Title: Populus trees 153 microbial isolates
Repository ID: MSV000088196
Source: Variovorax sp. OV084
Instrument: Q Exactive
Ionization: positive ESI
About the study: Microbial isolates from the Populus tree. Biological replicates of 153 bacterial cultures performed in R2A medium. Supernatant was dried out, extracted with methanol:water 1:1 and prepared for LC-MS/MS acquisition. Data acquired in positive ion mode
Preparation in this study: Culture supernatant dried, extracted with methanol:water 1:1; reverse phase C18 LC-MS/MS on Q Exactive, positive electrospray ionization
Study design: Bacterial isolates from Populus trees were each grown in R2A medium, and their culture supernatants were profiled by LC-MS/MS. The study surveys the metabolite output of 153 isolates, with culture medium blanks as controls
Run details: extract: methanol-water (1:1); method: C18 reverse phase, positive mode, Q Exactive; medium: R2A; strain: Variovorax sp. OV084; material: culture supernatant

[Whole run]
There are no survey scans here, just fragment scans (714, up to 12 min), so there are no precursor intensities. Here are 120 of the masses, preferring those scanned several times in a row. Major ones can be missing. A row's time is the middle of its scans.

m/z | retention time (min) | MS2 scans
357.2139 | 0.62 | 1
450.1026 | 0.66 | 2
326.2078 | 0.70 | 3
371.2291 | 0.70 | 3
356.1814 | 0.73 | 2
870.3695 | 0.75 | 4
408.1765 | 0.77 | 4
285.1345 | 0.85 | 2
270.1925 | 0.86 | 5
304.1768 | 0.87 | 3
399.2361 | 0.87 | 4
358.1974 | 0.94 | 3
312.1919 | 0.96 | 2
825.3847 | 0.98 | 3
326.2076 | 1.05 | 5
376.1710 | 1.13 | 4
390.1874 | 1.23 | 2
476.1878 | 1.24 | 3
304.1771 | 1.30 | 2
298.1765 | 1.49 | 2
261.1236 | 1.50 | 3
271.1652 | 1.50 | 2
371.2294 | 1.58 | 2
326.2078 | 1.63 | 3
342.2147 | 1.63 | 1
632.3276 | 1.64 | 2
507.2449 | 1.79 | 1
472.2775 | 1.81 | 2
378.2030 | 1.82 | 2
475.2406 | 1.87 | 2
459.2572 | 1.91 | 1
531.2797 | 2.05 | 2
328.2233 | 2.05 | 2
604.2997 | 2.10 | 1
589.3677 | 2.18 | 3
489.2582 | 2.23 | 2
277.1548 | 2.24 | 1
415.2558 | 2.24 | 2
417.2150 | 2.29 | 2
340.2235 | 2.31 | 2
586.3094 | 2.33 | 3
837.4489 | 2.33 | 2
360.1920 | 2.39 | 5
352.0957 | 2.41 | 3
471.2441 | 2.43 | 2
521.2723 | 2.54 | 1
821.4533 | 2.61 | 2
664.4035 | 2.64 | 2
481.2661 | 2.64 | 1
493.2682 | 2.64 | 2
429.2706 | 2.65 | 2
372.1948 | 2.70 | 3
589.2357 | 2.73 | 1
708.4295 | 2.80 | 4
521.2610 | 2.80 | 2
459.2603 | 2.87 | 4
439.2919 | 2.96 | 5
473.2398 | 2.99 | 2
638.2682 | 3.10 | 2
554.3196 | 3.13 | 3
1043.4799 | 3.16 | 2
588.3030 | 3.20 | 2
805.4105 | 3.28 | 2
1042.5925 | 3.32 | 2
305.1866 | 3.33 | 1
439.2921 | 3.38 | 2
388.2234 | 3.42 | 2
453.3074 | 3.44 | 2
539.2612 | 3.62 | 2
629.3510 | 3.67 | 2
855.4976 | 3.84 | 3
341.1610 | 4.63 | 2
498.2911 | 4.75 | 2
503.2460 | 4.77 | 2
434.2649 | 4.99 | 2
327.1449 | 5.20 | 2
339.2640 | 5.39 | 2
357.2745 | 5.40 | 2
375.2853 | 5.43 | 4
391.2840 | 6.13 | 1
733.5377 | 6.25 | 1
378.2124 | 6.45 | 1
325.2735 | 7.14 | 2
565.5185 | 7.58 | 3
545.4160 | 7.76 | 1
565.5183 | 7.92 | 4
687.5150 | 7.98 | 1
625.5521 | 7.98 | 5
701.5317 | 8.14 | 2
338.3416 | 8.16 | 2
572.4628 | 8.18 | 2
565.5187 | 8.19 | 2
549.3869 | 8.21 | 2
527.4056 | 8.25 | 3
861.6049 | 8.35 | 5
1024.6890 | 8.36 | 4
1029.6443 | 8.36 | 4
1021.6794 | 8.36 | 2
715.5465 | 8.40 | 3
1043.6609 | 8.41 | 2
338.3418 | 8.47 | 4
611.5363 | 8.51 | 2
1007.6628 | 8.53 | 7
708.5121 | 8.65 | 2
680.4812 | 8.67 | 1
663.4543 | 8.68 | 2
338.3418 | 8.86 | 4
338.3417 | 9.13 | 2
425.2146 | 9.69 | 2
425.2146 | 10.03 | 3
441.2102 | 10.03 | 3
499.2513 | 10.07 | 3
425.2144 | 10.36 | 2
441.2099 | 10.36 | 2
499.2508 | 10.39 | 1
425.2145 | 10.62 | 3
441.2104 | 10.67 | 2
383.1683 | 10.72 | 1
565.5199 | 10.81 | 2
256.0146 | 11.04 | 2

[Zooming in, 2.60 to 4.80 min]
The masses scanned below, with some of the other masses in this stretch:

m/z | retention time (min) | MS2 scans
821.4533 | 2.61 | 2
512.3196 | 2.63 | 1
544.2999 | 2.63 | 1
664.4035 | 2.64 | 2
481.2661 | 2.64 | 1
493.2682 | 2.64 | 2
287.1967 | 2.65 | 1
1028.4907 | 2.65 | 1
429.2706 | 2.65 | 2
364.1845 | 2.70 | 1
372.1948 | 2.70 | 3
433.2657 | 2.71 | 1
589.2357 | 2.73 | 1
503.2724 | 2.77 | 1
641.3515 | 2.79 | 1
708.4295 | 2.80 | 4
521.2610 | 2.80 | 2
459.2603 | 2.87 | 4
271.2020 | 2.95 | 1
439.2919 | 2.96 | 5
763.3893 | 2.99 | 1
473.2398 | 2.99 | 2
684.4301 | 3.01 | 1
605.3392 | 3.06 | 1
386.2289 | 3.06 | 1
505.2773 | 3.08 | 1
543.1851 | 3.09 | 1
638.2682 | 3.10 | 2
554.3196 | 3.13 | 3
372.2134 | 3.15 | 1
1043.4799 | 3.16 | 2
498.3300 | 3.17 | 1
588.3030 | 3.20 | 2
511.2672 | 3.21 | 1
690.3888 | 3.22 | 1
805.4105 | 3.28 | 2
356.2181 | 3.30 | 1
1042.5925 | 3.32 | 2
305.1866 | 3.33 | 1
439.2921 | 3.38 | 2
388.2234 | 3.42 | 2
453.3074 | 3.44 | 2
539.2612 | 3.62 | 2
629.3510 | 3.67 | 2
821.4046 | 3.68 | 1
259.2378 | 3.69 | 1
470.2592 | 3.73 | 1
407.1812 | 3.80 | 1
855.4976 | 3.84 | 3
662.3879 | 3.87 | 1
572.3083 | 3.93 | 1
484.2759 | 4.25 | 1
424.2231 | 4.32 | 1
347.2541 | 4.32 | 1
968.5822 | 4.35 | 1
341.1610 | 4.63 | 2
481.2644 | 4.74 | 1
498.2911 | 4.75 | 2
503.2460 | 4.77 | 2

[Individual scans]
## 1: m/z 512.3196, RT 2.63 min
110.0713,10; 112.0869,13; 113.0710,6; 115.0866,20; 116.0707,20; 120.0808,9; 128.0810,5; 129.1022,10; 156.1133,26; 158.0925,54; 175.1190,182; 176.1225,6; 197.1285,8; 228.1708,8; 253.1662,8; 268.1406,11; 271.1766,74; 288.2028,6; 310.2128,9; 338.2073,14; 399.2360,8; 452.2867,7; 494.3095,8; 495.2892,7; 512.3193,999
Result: Ion C23H42N7O6+, likely [M+H]+ of C23H41N7O6; structure open. Confidence 0.97.
Peak assignments: 110.0713 C5H8N3+ | 112.0869 C5H10N3+ | 115.0866 C5H11N2O+ | 116.0707 C5H10NO2+ | 120.0808 C8H10N+ | 129.1022 C6H13N2O+ | 156.1133 C7H14N3O+ | 158.0925 C6H12N3O2+ | 175.1190 C6H15N4O2+ | 197.1285 C10H17N2O2+ | 228.1708 C11H22N3O2+ | 253.1662 C12H21N4O2+ | 268.1406 C11H18N5O3+ | 271.1766 C12H23N4O3+ | 310.2128 C16H28N3O3+ | 338.2073 C17H28N3O4+ | 399.2360 C17H31N6O5+ | 494.3095 C23H40N7O5+ (H2O lost) | 512.3193 precursor

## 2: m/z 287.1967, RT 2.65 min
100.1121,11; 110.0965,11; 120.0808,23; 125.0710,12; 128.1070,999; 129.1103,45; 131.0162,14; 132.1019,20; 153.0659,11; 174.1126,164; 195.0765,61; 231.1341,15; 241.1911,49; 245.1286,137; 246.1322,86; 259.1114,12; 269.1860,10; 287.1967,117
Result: Ion C14H27N2O4+, likely [M+H]+ of C14H26N2O4; structure open. Confidence 0.98.
Peak assignments: 128.1070 C7H14NO+ | 174.1126 C8H16NO3+ | 241.1911 C13H25N2O2+ (CH2O2 lost) | 287.1967 precursor

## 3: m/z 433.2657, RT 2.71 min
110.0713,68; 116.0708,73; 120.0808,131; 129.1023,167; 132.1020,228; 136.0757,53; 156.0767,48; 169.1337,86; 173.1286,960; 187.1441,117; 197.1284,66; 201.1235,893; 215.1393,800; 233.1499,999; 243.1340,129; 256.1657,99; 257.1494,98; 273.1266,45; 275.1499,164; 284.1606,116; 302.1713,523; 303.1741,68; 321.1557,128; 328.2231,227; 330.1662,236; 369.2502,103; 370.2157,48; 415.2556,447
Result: Ion C19H37N4O7+, likely [M+H]+ of C19H36N4O7; structure open. Confidence 0.99.
Peak assignments: 110.0713 C5H8N3+ | 116.0708 C5H10NO2+ | 120.0808 C8H10N+ | 129.1023 C6H13N2O+ | 132.1020 C6H14NO2+ | 136.0757 C8H10NO+ | 156.0767 C6H10N3O2+ | 169.1337 C9H17N2O+ | 173.1286 C8H17N2O2+ | 187.1441 C9H19N2O2+ | 197.1284 C10H17N2O2+ | 201.1235 C9H17N2O3+ | 215.1393 C10H19N2O3+ | 233.1499 C10H21N2O4+ | 243.1340 C11H19N2O4+ | 256.1657 C12H22N3O3+ | 257.1494 C12H21N2O4+ | 275.1499 C13H23O6+ | 284.1606 C13H22N3O4+ | 302.1713 C13H24N3O5+ | 328.2231 C16H30N3O4+ | 330.1662 C14H24N3O6+ | 369.2502 C18H33N4O4+ (CH2O2 + H2O lost) | 415.2556 C19H35N4O6+ (H2O lost)

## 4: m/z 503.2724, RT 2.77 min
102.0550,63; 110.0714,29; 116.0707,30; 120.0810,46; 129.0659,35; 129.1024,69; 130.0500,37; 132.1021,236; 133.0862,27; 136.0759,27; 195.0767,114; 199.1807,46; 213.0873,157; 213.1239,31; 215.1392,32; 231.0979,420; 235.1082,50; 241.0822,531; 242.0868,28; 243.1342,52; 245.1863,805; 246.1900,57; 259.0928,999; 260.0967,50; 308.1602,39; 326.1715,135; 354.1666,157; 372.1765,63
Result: Ion C22H39N4O9+, likely [M+H]+ of C22H38N4O9; structure open. Confidence 0.99.
Peak assignments: 102.0550 C4H8NO2+ | 120.0810 C8H10N+ | 129.1024 C6H13N2O+ | 132.1021 C6H14NO2+ | 195.0767 C9H11N2O3+ | 199.1807 C11H23N2O+ | 213.0873 C9H13N2O4+ | 231.0979 C9H15N2O5+ | 235.1082 C12H15N2O3+ | 241.0822 C10H13N2O5+ | 243.1342 C11H19N2O4+ | 245.1863 C12H25N2O3+ | 259.0928 C10H15N2O6+ | 326.1715 C15H24N3O5+ | 354.1666 C16H24N3O6+ | 372.1765 C16H26N3O7+

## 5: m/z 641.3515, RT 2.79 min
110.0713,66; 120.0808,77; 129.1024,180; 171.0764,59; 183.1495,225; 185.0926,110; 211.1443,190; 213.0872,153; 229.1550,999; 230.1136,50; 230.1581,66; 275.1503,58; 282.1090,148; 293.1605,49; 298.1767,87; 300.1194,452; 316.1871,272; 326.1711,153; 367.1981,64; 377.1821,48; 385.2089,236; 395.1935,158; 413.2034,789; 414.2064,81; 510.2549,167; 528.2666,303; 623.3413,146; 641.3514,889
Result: Ion C29H49N6O10+, likely [M+H]+ of C29H48N6O10; structure open. Confidence 0.94.
Peak assignments: 110.0713 C5H8N3+ | 120.0808 C8H10N+ | 129.1024 C6H13N2O+ | 171.0764 C7H11N2O3+ | 183.1495 C10H19N2O+ | 185.0926 C8H13N2O3+ | 211.1443 C11H19N2O2+ | 213.0872 C9H13N2O4+ | 229.1550 C11H21N2O3+ | 230.1136 C9H16N3O4+ | 275.1503 C14H19N4O2+ | 282.1090 C12H16N3O5+ | 298.1767 C14H24N3O4+ | 300.1194 C12H18N3O6+ | 316.1871 C14H26N3O5+ | 326.1711 C15H24N3O5+ | 385.2089 C17H29N4O6+ | 395.1935 C18H27N4O6+ | 413.2034 C18H29N4O7+ | 510.2549 C23H36N5O8+ | 528.2666 C23H38N5O9+ | 623.3413 C29H47N6O9+ (H2O lost) | 641.3514 precursor

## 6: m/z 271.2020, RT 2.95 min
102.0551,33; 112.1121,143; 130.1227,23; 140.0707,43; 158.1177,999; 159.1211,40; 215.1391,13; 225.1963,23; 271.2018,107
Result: Ion C14H27N2O3+, likely [M+H]+ of C14H26N2O3; structure open. Confidence 0.95.
Peak assignments: 112.1121 C7H14N+ | 140.0707 C7H10NO2+ | 158.1177 C8H16NO2+ | 271.2018 precursor
Structure candidates for C14H26N2O3 [M+H]+, most likely first: CC(C)CC(NC(C)C(=O)NC1CCCC1)C(=O)O: 45% | CC(C)CC(NC(C)C(=O)N1CCCCC1)C(=O)O: 19% | none of these: 36%

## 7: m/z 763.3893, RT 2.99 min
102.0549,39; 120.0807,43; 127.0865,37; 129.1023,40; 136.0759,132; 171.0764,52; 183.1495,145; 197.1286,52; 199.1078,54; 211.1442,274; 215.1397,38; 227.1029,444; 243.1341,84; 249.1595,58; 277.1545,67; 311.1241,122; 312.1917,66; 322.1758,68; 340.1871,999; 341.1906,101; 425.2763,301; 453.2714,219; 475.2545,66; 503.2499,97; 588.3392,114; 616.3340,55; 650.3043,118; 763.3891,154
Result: Ion C36H55N6O12+, likely [M+H]+ of C36H54N6O12; structure open. Confidence 0.97.
Peak assignments: 120.0807 C8H10N+ | 129.1023 C6H13N2O+ | 136.0759 C8H10NO+ | 171.0764 C7H11N2O3+ | 183.1495 C10H19N2O+ | 197.1286 C10H17N2O2+ | 199.1078 C9H15N2O3+ | 211.1442 C11H19N2O2+ | 227.1029 C10H15N2O4+ | 243.1341 C11H19N2O4+ | 249.1595 C14H21N2O2+ | 277.1545 C15H21N2O3+ | 311.1241 C14H19N2O6+ | 312.1917 C15H26N3O4+ | 322.1758 C16H24N3O4+ | 340.1871 C16H26N3O5+ | 650.3043 C30H44N5O11+ | 763.3891 precursor

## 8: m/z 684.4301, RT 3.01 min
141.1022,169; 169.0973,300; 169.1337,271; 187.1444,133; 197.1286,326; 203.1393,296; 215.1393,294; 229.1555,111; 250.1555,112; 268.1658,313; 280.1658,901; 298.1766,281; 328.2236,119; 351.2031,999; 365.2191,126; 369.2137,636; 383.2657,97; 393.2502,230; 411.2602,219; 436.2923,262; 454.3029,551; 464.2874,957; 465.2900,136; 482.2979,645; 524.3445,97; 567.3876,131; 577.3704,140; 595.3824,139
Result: Ion formula probably C30H59N7NaO9+. This ion alone may not settle the call. Confidence 0.54.
Peak assignments: 141.1022 C7H13N2O+ | 169.0973 C8H13N2O2+ | 169.1337 C9H17N2O+ | 187.1444 C9H19N2O2+ | 197.1286 C10H17N2O2+ | 203.1393 C9H19N2O3+ | 215.1393 C10H19N2O3+ | 229.1555 C11H21N2O3+ | 250.1555 C13H20N3O2+ | 268.1658 C13H22N3O3+ | 280.1658 C14H22N3O3+ | 464.2874 C22H42NO9+ | 482.2979 C23H40N5O6+ | 567.3876 C28H51N6O6+ | 595.3824 C29H51N6O7+

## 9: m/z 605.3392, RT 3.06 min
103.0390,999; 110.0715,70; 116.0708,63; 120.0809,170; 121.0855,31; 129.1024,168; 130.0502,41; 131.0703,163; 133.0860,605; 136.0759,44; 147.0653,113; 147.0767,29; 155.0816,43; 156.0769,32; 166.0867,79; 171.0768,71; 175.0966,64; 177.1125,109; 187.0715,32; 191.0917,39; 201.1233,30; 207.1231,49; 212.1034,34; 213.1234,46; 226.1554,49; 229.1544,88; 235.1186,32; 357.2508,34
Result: By mass alone: 171.0768 C7H11N2O3+, 166.0867 C9H12NO2+, 147.0653 C6H11O4+, 133.0860 C6H13O3+, 131.0703 C6H11O3+, 129.1024 C6H13N2O+, 120.0809 C8H10N+, 116.0708 C5H10NO2+, 110.0715 C5H8N3+, 103.0390 C4H7O3+. Possible markers: 133.0860 (polyethylene glycol unit), 120.0809 (phenylalanine immonium). Formula candidates: C27H49N4O11+ 0.29.

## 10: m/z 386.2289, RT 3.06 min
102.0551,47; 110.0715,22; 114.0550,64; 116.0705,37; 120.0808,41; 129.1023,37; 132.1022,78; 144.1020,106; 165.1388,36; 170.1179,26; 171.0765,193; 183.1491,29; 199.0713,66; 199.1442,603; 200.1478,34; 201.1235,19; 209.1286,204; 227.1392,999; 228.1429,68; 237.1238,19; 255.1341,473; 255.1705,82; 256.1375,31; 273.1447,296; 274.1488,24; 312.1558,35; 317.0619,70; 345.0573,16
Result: Ion C18H32N3O6+, likely [M+H]+ of C18H31N3O6; structure open. Confidence 0.76.
Peak assignments: 102.0551 C4H8NO2+ | 114.0550 C5H8NO2+ | 120.0808 C8H10N+ | 132.1022 C6H14NO2+ | 144.1020 C7H14NO2+ | 171.0765 C7H11N2O3+ | 199.0713 C8H11N2O4+ | 199.1442 C10H19N2O2+ | 209.1286 C11H17N2O2+ | 227.1392 C11H19N2O3+ | 255.1341 C12H19N2O4+ | 255.1705 C13H23N2O3+ | 273.1447 C12H21N2O5+

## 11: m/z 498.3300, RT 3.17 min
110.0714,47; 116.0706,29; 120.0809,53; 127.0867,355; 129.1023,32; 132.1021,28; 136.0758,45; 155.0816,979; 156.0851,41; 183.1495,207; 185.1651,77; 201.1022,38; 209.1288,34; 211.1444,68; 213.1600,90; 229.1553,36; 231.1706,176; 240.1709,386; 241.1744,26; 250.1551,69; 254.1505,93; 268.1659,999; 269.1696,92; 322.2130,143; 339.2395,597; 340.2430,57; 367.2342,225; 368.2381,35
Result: Ion C24H44N5O6+, likely [M+H]+ of C24H43N5O6; structure open. Confidence 0.99. Class: Polypeptides.
Peak assignments: 110.0714 C5H8N3+ | 120.0809 C8H10N+ | 127.0867 C6H11N2O+ | 136.0758 C8H10NO+ | 155.0816 C7H11N2O2+ | 183.1495 C10H19N2O+ | 185.1651 C10H21N2O+ | 211.1444 C11H19N2O2+ | 213.1600 C11H21N2O2+ | 231.1706 C11H23N2O3+ | 240.1709 C12H22N3O2+ | 250.1551 C13H20N3O2+ | 254.1505 C12H20N3O3+ | 268.1659 C13H22N3O3+ | 322.2130 C17H28N3O3+ | 339.2395 C17H31N4O3+ | 367.2342 C18H31N4O4+

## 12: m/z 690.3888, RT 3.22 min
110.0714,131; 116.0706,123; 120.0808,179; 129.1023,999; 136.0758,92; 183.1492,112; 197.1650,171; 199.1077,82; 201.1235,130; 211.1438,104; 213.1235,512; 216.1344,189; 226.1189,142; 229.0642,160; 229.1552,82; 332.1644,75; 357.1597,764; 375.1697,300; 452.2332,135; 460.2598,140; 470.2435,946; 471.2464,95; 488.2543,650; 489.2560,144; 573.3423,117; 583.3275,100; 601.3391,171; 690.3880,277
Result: By mass alone: 136.0758 C8H10NO+, 129.1023 C6H13N2O+, 120.0808 C8H10N+, 116.0706 C5H10NO2+, 110.0714 C5H8N3+. Possible markers: 120.0808 (phenylalanine immonium).

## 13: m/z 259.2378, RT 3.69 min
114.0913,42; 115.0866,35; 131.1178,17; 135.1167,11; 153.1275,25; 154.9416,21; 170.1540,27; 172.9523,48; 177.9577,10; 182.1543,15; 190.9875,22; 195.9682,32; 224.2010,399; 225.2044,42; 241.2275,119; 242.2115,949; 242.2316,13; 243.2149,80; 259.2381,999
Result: Ion C14H31N2O2+, likely [M+H]+ of C14H30N2O2; structure open. Confidence 1.00.
Peak assignments: 114.0913 C6H12NO+ | 224.2010 C14H26NO+ (H2O + NH3 lost) | 241.2275 C14H29N2O+ (H2O lost) | 242.2115 C14H28NO2+ (NH3 lost) | 259.2381 precursor
Structure candidates for C14H30N2O2 [M+H]+, most likely first: 3-hydroxydecanoyl putrescine, CCCCCCCC(O)CC(=O)NCCCCN (in silico): 12% | none of these: 88%

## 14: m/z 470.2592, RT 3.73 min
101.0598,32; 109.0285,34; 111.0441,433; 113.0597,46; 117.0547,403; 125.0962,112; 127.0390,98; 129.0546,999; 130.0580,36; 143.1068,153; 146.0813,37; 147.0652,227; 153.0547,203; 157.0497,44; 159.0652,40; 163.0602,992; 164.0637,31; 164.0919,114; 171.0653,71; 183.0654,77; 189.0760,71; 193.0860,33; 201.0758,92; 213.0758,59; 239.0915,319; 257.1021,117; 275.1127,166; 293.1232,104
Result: Ion C20H40NO11+, likely [M+NH4]+ of C20H36O11; structure open. Confidence 1.00.
Peak assignments: 111.0441 C6H7O2+ | 113.0597 C6H9O2+ | 117.0547 C5H9O3+ | 125.0962 C8H13O+ | 127.0390 C6H7O3+ | 129.0546 C6H9O3+ | 143.1068 C8H15O2+ | 147.0652 C6H11O4+ | 153.0547 C8H9O3+ | 157.0497 C7H9O4+ | 163.0602 C6H11O5+ | 164.0919 C6H14NO4+ | 171.0653 C8H11O4+ | 183.0654 C9H11O4+ | 189.0760 C8H13O5+ | 201.0758 C9H13O5+ | 213.0758 C10H13O5+ | 239.0915 C12H15O5+ | 257.1021 C12H17O6+ | 293.1232 C12H21O8+

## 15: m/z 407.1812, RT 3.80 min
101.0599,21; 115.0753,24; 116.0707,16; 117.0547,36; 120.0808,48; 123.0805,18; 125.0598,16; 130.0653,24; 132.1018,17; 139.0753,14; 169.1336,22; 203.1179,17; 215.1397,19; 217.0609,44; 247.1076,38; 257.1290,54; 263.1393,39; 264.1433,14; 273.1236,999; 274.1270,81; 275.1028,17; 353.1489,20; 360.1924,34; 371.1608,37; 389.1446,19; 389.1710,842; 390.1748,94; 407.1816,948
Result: Ion C20H27N2O7+, likely [M+H]+ of C20H26N2O7; structure open. Confidence 0.74.
Peak assignments: 120.0808 C8H10N+ | 217.0609 C11H9N2O3+ | 257.1290 C15H17N2O2+ | 273.1236 C15H17N2O3+ | 389.1710 C20H25N2O6+ (H2O lost) | 407.1816 precursor

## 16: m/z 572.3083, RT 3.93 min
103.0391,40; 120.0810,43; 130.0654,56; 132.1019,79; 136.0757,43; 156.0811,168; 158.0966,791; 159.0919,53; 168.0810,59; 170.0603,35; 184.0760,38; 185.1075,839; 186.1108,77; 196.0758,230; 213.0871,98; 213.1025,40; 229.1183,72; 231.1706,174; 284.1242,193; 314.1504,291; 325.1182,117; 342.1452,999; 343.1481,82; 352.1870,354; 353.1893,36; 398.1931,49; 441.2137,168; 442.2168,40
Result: Ion C29H42N5O7+, likely [M+H]+ of C29H41N5O7; structure open. Confidence 0.95.
Peak assignments: 120.0810 C8H10N+ | 130.0654 C9H8N+ | 132.1019 C6H14NO2+ | 136.0757 C8H10NO+ | 156.0811 C11H10N+ | 158.0966 C11H12N+ | 159.0919 C10H11N2+ | 168.0810 C12H10N+ | 185.1075 C12H13N2+ | 196.0758 C13H10NO+ | 213.0871 C9H13N2O4+ | 213.1025 C13H13N2O+ | 229.1183 C10H17N2O4+ | 231.1706 C11H23N2O3+ | 284.1242 C12H18N3O5+ | 314.1504 C17H20N3O3+ | 325.1182 C18H17N2O4+ | 342.1452 C18H20N3O4+ | 352.1870 C17H26N3O5+ | 398.1931 C18H28N3O7+ | 441.2137 C23H29N4O5+

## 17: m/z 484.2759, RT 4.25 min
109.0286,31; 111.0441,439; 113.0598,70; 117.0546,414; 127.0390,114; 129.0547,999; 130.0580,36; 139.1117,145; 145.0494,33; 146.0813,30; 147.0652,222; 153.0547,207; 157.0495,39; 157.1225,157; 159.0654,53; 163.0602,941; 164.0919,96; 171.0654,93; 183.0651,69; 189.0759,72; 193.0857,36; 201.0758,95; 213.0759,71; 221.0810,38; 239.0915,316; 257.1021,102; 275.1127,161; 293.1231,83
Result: Ion C21H42NO11+, likely [M+NH4]+ of C21H38O11; structure open. Confidence 1.00.
Peak assignments: 111.0441 C6H7O2+ | 113.0598 C6H9O2+ | 117.0546 C5H9O3+ | 127.0390 C6H7O3+ | 129.0547 C6H9O3+ | 139.1117 C9H15O+ | 147.0652 C6H11O4+ | 153.0547 C8H9O3+ | 157.1225 C9H17O2+ | 159.0654 C7H11O4+ | 163.0602 C6H11O5+ | 164.0919 C6H14NO4+ | 171.0654 C8H11O4+ | 183.0651 C9H11O4+ | 189.0759 C8H13O5+ | 201.0758 C9H13O5+ | 213.0759 C10H13O5+ | 239.0915 C12H15O5+ | 257.1021 C12H17O6+ | 293.1231 C12H21O8+

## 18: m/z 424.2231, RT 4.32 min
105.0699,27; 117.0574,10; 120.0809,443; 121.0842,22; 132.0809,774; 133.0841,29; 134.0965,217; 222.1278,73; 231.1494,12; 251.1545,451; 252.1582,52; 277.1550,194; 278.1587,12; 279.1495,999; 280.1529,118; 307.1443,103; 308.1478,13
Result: Ion C24H30N3O4+, likely [M+H]+ of C24H29N3O4; structure open. Confidence 0.85. Class: Carboxylic acids and derivatives.
Peak assignments: 120.0809 C8H10N+ | 132.0809 C9H10N+ | 134.0965 C9H12N+ | 222.1278 C16H16N+ | 251.1545 C17H19N2+ | 277.1550 C15H21N2O3+ | 279.1495 C18H19N2O+ | 307.1443 C19H19N2O2+

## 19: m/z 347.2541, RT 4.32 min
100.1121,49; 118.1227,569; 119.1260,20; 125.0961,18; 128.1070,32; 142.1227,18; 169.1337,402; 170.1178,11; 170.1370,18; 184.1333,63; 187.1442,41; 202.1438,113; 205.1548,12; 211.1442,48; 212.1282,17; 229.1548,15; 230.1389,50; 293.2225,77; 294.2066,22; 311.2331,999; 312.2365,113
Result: Ion C17H35N2O5+, likely [M+H]+ of C17H34N2O5; structure open. Confidence 0.99.
Peak assignments: 100.1121 C6H14N+ | 118.1227 C6H16NO+ | 169.1337 C9H17N2O+ | 184.1333 C10H18NO2+ | 187.1442 C9H19N2O2+ | 202.1438 C10H20NO3+ | 230.1389 C11H20NO4+ | 293.2225 C17H29N2O2+ (3 H2O lost) | 311.2331 C17H31N2O3+ (2 H2O lost)

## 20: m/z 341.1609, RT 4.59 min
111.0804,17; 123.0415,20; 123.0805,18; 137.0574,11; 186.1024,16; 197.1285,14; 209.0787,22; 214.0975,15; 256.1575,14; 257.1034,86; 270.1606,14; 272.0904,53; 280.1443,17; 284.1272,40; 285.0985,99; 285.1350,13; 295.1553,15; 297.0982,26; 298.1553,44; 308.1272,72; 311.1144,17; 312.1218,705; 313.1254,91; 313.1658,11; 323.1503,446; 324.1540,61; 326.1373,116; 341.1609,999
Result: Ion C18H21N4O3+, likely [M+H]+ of C18H20N4O3; structure open. Confidence 0.84.
Peak assignments: 257.1034 C13H13N4O2+ (C5H8O lost) | 285.0985 C14H13N4O3+ (C4H8 lost) | 298.1553 C17H20N3O2+ (HNCO lost) | 308.1272 C17H16N4O2+• | 312.1218 C16H16N4O3+• | 323.1503 C18H19N4O2+ (H2O lost) | 326.1373 C17H18N4O3+• | 341.1609 precursor

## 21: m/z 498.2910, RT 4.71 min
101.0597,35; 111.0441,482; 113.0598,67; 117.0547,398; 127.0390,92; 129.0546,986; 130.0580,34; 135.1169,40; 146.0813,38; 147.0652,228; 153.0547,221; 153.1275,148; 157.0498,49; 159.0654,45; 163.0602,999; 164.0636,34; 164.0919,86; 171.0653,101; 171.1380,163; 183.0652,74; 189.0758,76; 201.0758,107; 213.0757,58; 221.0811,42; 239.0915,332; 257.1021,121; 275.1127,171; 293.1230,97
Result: [M+NH4]+ of C22H40O11; a weak lead is CCCCCCCC(CC(=O)O)OC1OC(C)C(O)C(O)C1OC1OC(C)C(O)C(O)C1O or something close to it. Confidence 0.51.
Peak assignments: 111.0441 C6H7O2+ | 113.0598 C6H9O2+ | 117.0547 C5H9O3+ | 127.0390 C6H7O3+ | 129.0546 C6H9O3+ | 135.1169 C10H15+ | 147.0652 C6H11O4+ | 153.0547 C8H9O3+ | 153.1275 C10H17O+ | 157.0498 C7H9O4+ | 159.0654 C7H11O4+ | 163.0602 C6H11O5+ | 164.0919 C6H14NO4+ | 171.0653 C8H11O4+ | 171.1380 C10H19O2+ | 183.0652 C9H11O4+ | 189.0758 C8H13O5+ | 201.0758 C9H13O5+ | 213.0757 C10H13O5+ | 221.0811 C12H13O4+ | 239.0915 C12H15O5+ | 257.1021 C12H17O6+ | 293.1230 C12H21O8+
Structure candidates for C22H40O11 [M+NH4]+, most likely first: CCCCCCCC(CC(=O)O)OC1OC(C)C(O)C(O)C1OC1OC(C)C(O)C(O)C1O: 27% | none of these: 73%

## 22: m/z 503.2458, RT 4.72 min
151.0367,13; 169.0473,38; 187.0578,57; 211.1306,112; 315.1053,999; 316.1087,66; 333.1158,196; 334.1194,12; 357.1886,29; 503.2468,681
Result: Appears at about the same time as scan 21, and the two masses fit one molecule, C22H40O11, as [M+NH4]+ there and [M+Na]+ here. The ion is then C22H40NaO11+.
Peak assignments: 187.0578 C6H12NaO5+ | 211.1306 C10H20NaO3+ | 315.1053 C12H20NaO8+ | 333.1158 C12H22NaO9+ | 503.2468 precursor
Structure candidates for C22H40O11 [M+Na]+, most likely first: CCCCCCCC(CC(=O)O)OC1OC(C)C(O)C(OC2OC(C)C(O)C(O)C2O)C1O: 13% | CCCCCCCC(CC(=O)O)OC1OC(C)C(O)C(O)C1OC1OC(C)C(O)C(O)C1O: 12% | none of these: 75%

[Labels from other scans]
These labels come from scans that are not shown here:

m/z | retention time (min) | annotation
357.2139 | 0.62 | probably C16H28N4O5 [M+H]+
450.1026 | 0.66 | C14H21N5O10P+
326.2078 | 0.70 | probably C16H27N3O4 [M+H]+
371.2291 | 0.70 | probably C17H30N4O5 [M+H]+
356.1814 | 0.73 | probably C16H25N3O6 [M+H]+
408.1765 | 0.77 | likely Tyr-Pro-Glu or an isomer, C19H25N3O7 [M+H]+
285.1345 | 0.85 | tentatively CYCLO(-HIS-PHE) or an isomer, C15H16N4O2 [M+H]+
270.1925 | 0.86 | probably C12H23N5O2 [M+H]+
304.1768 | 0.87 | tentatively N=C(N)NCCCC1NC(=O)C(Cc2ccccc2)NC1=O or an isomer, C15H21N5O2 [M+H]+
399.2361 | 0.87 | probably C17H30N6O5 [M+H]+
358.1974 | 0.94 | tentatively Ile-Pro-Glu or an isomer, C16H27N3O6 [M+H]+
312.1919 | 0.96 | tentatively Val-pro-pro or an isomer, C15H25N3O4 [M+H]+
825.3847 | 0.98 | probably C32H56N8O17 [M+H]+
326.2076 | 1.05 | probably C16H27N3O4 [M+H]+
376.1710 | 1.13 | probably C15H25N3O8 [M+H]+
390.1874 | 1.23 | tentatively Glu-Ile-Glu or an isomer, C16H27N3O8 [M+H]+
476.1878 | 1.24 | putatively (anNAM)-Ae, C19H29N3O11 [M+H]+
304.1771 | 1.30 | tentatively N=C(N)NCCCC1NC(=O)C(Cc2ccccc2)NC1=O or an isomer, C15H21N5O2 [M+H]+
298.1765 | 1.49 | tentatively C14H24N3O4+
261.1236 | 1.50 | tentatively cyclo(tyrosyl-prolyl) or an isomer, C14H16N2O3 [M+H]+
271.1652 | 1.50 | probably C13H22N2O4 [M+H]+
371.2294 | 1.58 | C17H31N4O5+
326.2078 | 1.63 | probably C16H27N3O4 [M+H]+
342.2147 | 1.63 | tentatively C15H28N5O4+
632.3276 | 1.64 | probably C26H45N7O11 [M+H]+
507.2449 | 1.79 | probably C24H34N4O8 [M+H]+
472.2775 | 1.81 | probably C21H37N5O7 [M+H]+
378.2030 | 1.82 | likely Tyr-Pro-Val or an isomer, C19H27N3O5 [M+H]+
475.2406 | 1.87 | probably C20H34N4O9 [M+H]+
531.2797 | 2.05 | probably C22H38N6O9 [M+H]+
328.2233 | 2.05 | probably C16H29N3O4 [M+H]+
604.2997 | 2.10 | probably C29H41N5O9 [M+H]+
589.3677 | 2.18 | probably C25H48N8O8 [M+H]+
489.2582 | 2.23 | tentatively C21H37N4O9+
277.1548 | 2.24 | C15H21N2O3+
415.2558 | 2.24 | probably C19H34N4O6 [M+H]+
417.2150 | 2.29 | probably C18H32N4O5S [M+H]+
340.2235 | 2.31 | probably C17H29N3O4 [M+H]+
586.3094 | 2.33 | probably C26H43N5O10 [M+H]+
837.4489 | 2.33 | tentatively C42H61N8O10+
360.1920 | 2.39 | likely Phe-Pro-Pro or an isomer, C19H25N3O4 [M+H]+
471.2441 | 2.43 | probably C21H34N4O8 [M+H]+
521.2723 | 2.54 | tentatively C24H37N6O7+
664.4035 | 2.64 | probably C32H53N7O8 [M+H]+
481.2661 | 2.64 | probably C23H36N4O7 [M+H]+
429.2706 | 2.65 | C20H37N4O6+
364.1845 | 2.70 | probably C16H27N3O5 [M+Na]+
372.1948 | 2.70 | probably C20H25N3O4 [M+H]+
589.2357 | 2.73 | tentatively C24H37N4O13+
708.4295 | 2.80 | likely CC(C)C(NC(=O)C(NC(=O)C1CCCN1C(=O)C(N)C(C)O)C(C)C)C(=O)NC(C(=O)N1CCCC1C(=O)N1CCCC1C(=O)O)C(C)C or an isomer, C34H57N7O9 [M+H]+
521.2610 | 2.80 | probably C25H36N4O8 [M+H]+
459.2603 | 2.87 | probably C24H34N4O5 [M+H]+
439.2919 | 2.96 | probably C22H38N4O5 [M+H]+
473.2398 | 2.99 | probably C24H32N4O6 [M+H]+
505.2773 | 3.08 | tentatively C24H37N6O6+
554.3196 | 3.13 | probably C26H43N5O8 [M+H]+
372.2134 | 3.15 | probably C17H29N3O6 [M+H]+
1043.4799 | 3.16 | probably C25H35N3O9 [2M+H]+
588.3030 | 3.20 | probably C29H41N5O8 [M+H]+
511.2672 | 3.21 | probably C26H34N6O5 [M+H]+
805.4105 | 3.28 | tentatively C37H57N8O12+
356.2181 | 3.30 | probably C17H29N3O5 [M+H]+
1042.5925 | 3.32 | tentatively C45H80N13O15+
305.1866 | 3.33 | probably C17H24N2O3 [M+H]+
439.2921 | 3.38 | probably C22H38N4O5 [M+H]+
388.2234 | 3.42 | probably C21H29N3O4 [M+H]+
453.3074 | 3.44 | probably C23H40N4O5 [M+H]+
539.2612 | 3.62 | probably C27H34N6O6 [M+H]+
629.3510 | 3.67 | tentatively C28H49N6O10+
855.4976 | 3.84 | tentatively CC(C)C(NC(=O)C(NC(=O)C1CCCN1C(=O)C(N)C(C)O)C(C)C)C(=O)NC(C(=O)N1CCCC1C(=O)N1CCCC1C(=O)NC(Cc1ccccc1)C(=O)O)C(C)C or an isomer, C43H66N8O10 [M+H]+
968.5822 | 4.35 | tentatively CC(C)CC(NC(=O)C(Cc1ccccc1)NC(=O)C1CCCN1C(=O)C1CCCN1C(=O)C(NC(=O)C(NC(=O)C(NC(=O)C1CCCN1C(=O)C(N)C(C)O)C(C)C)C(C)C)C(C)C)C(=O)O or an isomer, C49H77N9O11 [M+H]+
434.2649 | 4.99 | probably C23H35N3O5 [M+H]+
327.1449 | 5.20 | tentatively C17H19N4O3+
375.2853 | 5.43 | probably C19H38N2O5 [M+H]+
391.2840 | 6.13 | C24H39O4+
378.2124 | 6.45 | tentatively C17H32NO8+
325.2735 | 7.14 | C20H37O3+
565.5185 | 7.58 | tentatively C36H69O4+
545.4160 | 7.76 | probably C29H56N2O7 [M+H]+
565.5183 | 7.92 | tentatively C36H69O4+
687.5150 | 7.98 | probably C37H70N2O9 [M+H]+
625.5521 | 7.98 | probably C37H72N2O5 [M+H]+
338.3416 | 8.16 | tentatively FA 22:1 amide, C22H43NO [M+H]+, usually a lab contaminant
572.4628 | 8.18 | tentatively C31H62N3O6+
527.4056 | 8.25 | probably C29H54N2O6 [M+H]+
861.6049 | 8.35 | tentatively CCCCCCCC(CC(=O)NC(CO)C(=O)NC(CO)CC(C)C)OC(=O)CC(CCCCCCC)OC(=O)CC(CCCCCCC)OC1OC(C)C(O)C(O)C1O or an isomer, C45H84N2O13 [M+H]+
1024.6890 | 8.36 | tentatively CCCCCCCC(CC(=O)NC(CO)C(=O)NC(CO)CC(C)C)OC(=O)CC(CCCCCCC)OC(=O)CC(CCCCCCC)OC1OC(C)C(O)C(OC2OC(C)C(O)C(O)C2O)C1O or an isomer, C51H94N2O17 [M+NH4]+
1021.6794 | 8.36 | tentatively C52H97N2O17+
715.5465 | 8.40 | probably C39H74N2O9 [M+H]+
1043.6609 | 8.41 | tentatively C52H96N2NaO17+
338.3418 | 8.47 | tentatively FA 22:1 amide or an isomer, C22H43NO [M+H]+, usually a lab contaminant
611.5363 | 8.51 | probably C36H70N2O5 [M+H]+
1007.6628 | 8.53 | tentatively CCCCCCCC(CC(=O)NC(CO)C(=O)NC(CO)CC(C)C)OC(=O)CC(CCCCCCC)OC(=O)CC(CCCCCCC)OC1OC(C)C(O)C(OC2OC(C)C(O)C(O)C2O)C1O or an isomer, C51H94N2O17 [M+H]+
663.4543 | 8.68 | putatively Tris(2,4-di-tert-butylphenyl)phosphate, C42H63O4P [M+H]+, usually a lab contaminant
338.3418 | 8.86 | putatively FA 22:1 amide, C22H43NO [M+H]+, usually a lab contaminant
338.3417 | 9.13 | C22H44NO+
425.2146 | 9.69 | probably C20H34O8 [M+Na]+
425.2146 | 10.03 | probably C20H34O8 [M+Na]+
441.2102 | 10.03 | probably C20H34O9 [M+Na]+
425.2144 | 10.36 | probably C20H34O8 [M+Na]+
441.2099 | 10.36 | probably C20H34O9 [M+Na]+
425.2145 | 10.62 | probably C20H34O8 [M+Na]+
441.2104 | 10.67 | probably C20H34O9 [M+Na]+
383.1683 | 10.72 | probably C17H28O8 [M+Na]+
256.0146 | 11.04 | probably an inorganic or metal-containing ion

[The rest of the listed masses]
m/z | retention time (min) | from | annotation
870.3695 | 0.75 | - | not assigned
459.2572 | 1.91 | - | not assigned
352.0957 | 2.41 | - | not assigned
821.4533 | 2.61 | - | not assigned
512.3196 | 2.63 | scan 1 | probably C23H41N7O6 [M+H]+
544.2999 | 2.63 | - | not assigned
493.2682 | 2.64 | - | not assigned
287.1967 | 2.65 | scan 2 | probably C14H26N2O4 [M+H]+
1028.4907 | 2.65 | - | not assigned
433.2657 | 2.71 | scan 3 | probably C19H36N4O7 [M+H]+
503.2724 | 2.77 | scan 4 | probably C22H38N4O9 [M+H]+
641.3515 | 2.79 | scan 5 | probably C29H48N6O10 [M+H]+
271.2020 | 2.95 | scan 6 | probably C14H26N2O3 [M+H]+
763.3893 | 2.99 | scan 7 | probably C36H54N6O12 [M+H]+
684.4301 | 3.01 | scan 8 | tentatively C30H59N7NaO9+
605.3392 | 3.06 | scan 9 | not assigned
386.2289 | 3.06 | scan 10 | probably C18H31N3O6 [M+H]+
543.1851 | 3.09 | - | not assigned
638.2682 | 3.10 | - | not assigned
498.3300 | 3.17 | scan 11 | probably C24H43N5O6 [M+H]+
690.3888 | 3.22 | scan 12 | not assigned
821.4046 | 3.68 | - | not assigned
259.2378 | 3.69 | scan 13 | probably C14H30N2O2 [M+H]+
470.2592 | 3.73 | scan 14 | probably C20H36O11 [M+NH4]+
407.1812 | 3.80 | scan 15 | probably C20H26N2O7 [M+H]+
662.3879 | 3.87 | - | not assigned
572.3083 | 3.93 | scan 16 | probably C29H41N5O7 [M+H]+
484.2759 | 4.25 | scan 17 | probably C21H38O11 [M+NH4]+
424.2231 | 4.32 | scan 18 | probably C24H29N3O4 [M+H]+
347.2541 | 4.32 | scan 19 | probably C17H34N2O5 [M+H]+
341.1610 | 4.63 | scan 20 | probably C18H20N4O3 [M+H]+
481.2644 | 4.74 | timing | probably [M+H]+ of the molecule that gives 498.2911 (C22H40O11)
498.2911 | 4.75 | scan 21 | tentatively CCCCCCCC(CC(=O)O)OC1OC(C)C(O)C(O)C1OC1OC(C)C(O)C(O)C1O or an isomer, C22H40O11 [M+NH4]+
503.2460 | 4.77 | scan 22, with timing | probably [M+Na]+ of the molecule that gives 498.2911 (C22H40O11)
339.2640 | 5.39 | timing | probably [M+H-2H2O]+ of the molecule that gives 375.2853 (C19H38N2O5)
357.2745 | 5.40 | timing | probably [M+H-H2O]+ of the molecule that gives 375.2853 (C19H38N2O5)
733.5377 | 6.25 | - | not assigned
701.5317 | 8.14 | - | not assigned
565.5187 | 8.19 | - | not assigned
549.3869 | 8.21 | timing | probably [M+Na]+ of the molecule that gives 527.4056 (C29H54N2O6)
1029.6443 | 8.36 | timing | probably [M+Na]+ of the molecule that gives 1024.6890 (C51H94N2O17)
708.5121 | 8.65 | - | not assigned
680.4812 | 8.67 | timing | probably [M+NH4]+ of the molecule that gives 663.4543 (putatively Tris(2,4-di-tert-butylphenyl)phosphate), usually a lab contaminant
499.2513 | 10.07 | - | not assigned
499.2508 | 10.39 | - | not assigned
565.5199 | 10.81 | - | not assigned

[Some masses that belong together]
- At 4.75 min, 3 masses probably come from one molecule, tentatively CCCCCCCC(CC(=O)O)OC1OC(C)C(O)C(O)C1OC1OC(C)C(O)C(O)C1O or an isomer (C22H40O11): 498.2911 [M+NH4]+, 481.2644 [M+H]+ and 503.2460 [M+Na]+.
- At 5.43 min, 3 masses probably come from one molecule, C19H38N2O5: 375.2853 [M+H]+, 357.2745 [M+H-H2O]+ and 339.2640 [M+H-2H2O]+.
- At 8.25 min, 2 masses probably come from one molecule, C29H54N2O6: 527.4056 [M+H]+ and 549.3869 [M+Na]+.
- At 8.36 min, 2 masses probably come from one molecule, tentatively CCCCCCCC(CC(=O)NC(CO)C(=O)NC(CO)CC(C)C)OC(=O)CC(CCCCCCC)OC(=O)CC(CCCCCCC)OC1OC(C)C(O)C(OC2OC(C)C(O)C(O)C2O)C1O or an isomer (C51H94N2O17): 1024.6890 [M+NH4]+ and 1029.6443 [M+Na]+.
- At 8.68 min, 2 masses probably come from one molecule, putatively Tris(2,4-di-tert-butylphenyl)phosphate (C42H63O4P), usually a lab contaminant: 663.4543 [M+H]+ and 680.4812 [M+NH4]+.